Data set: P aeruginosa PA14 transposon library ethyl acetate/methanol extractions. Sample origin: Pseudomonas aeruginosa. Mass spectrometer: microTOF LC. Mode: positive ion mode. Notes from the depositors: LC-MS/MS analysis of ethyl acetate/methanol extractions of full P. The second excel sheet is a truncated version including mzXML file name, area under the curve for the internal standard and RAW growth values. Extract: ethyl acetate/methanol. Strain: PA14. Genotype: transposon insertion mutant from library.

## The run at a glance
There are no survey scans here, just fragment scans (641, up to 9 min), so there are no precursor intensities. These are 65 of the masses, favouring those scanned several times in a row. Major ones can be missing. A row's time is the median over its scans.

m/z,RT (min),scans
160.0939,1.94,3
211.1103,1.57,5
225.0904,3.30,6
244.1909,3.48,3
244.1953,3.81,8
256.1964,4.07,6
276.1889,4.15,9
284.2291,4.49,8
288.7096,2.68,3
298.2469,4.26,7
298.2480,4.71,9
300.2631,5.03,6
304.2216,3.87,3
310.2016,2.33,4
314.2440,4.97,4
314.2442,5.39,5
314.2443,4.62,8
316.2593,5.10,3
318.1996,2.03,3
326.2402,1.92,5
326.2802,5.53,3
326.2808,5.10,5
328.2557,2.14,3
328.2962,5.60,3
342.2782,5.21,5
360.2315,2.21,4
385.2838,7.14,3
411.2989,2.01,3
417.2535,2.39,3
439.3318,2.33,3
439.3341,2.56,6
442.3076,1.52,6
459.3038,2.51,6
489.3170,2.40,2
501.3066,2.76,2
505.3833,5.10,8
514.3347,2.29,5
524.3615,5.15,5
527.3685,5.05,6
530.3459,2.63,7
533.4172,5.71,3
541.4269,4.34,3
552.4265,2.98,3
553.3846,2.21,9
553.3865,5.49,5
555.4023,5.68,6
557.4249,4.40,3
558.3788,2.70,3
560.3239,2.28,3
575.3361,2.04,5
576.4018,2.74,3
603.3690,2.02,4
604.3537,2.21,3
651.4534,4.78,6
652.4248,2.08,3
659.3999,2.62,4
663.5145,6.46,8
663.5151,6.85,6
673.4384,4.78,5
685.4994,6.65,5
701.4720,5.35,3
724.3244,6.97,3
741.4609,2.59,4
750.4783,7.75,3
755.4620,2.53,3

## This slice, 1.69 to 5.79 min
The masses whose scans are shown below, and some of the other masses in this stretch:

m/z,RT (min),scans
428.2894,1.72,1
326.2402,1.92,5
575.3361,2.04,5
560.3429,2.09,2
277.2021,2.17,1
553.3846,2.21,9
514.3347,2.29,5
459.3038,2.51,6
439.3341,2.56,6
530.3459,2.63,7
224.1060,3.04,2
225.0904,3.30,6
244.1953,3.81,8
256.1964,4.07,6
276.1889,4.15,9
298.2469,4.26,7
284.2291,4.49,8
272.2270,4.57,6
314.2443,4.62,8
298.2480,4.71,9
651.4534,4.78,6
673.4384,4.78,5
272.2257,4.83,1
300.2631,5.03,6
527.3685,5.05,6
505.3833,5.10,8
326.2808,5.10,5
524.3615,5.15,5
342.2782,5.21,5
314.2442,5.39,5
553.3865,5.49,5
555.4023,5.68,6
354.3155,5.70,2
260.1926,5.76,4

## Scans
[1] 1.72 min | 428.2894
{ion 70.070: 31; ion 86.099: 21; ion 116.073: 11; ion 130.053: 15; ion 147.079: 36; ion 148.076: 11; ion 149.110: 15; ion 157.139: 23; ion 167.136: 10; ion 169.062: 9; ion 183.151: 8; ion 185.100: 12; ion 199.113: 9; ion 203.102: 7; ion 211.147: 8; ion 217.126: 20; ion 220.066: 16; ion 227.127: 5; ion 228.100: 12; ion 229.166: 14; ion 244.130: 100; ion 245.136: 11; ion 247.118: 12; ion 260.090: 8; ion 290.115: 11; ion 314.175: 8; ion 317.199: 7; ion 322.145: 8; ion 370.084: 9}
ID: Tentative composition C20H38N5O5+. Another ion of the same compound would help confirm this. (p = 0.58).
Peaks:
- 147.079 C10H11O+
- 148.076 C9H10NO+
- 169.062 C7H9N2O3+
- 199.113 C14H15O+
- 203.102 C8H15N2O4+
- 211.147 C16H19+
- 220.066 C5H10N5O5+
- 229.166 C10H21N4O2+
- 244.130 C10H18N3O4+
- 317.199 C17H25N4O2+

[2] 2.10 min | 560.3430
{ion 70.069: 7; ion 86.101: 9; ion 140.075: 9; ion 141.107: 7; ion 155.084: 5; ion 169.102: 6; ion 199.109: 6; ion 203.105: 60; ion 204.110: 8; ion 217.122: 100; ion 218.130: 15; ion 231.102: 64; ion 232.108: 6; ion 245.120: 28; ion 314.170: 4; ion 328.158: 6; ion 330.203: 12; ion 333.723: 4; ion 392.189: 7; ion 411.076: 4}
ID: Tentative composition C24H46N7O8+. The call may need more than this one scan. (p = 0.60).
Peaks:
- 155.084 C12H11+
- 169.102 C13H13+
- 217.122 C14H17O2+
- 218.130 C12H16N3O+
- 231.102 C14H15O3+
- 330.203 C15H28N3O5+
- 392.189 C13H26N7O7+

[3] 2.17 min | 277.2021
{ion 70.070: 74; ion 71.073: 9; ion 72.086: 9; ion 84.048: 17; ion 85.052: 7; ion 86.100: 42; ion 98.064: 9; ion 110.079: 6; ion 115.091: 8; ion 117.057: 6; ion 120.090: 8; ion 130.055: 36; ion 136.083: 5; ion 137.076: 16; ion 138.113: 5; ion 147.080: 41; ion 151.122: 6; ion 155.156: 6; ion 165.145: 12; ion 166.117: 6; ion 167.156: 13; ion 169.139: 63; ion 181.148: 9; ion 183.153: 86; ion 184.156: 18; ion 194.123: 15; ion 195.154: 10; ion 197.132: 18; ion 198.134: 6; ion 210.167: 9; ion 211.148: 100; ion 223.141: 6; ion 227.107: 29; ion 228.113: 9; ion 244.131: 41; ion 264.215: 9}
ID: Tentative composition C14H29O5+. The call may need more than this one scan. Much of the strong signal is not assigned to this ion.

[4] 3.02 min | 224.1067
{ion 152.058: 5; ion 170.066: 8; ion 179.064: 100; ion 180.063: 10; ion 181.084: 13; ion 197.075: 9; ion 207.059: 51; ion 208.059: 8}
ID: Ion formula C13H15NNaO+; adduct and structure open. Another ion of the same compound would help confirm this. Much of the strong signal is not assigned to this ion.

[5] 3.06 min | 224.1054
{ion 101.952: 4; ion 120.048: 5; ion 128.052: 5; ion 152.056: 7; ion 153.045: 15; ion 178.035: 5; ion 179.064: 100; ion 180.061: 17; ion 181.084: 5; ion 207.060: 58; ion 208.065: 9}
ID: Ion formula C13H15NNaO+; adduct and structure open. Another ion of the same compound would help confirm this. Much of the strong signal is not assigned to this ion.

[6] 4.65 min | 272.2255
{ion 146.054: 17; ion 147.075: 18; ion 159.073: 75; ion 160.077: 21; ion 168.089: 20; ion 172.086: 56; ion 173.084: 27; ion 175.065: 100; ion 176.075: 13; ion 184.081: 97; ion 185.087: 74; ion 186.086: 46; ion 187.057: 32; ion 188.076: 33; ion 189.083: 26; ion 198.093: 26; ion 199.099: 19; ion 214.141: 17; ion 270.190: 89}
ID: Tentative composition C15H30NO3+. A better scan would help confirm this. Much of the strong signal is not assigned to this ion.

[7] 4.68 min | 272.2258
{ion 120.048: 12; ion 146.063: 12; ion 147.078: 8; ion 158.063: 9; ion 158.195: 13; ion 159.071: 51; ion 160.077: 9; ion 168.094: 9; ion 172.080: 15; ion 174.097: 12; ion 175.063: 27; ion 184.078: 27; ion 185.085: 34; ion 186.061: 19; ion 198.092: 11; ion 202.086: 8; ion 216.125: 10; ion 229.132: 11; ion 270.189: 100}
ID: Tentative composition C15H30NO3+. A better scan would help confirm this. Much of the strong signal is not assigned to this ion.

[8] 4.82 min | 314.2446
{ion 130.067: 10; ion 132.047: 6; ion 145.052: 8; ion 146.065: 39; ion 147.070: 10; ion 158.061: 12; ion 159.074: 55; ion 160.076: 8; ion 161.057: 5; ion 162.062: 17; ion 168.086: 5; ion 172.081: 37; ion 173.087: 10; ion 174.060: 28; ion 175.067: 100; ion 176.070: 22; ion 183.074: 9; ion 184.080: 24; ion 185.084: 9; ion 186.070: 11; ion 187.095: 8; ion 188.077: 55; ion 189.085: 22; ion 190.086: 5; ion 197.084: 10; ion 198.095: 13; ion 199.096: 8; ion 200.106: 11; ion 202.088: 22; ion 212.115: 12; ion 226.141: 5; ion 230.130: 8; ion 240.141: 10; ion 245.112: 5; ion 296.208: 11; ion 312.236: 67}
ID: Tentative composition C21H32NO+. Much of the strong signal is not assigned to this ion.

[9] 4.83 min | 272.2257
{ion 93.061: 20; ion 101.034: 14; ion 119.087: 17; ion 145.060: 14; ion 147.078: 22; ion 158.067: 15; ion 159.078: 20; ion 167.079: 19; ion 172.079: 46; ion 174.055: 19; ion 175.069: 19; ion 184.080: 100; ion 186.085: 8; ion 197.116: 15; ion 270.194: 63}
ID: Tentative composition C15H30NO3+. A better scan would help confirm this.

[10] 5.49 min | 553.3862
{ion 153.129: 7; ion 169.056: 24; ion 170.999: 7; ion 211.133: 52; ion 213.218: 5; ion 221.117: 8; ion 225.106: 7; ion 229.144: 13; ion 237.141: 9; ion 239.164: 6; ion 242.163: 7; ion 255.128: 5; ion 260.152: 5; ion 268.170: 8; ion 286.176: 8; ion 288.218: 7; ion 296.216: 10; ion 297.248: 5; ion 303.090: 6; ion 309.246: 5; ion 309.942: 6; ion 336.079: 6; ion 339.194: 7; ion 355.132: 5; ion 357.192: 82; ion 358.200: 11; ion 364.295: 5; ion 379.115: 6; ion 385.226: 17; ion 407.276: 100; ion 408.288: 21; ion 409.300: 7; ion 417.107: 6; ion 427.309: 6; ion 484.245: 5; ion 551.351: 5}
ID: Tentative composition C33H54NaO5+. Another ion of the same compound would help confirm this. (p = 0.80).
Peaks:
- 211.133 C12H19O3+
- 339.194 C20H28NaO3+
- 409.300 C24H41O5+

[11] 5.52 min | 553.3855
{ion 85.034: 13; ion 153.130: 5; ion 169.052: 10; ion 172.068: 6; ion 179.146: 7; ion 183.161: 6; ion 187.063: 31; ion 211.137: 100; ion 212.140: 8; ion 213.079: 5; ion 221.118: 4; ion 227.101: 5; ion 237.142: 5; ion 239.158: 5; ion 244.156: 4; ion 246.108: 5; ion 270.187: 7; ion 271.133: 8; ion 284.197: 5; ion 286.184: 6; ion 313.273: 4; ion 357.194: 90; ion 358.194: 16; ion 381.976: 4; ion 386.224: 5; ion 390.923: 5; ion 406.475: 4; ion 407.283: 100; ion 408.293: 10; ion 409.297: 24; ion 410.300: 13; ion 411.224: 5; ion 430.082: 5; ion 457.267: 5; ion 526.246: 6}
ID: Tentative composition C33H54NaO5+. Another ion of the same compound would help confirm this.

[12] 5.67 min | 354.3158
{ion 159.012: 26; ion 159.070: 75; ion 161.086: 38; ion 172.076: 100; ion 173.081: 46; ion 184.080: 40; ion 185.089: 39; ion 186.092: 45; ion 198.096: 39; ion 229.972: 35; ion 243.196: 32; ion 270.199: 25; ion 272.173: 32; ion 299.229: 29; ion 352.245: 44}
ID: Tentative composition C23H41NNa+. Another ion of the same compound would help confirm this.

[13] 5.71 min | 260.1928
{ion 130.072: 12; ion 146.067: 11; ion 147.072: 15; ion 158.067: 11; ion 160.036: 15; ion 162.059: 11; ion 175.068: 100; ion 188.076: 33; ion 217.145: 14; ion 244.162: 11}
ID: Likely calcium adduct ion: CaC12H30NO2+. (p = 0.53)

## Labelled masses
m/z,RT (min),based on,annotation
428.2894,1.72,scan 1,tentatively C20H38N5O5+
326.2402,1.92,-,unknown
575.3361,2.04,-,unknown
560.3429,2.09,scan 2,tentatively C24H46N7O8+
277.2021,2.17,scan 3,tentatively C14H29O5+ (the spectrum may be mixed)
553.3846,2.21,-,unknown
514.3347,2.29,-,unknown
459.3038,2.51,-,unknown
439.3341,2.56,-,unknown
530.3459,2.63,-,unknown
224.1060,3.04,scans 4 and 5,probably C13H15NNaO+ (the spectrum may be mixed)
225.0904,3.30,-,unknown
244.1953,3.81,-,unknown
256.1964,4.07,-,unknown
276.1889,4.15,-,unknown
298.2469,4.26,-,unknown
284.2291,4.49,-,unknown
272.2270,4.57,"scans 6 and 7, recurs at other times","tentatively C15H30NO3+ (the spectrum may be mixed) (perhaps background, or a peak's tail)"
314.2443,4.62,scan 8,tentatively C21H32NO+ (the spectrum may be mixed)
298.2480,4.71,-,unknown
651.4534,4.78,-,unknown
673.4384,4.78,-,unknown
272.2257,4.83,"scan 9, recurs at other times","tentatively C15H30NO3+ (perhaps background, or a peak's tail)"
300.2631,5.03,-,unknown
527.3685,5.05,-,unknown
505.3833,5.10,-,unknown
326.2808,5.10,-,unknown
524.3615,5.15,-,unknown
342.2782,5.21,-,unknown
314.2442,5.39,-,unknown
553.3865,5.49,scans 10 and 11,tentatively C33H54NaO5+
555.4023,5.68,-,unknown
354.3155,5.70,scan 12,tentatively C23H41NNa+
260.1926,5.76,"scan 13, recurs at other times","probably a calcium adduct ion (perhaps background, or a peak's tail)"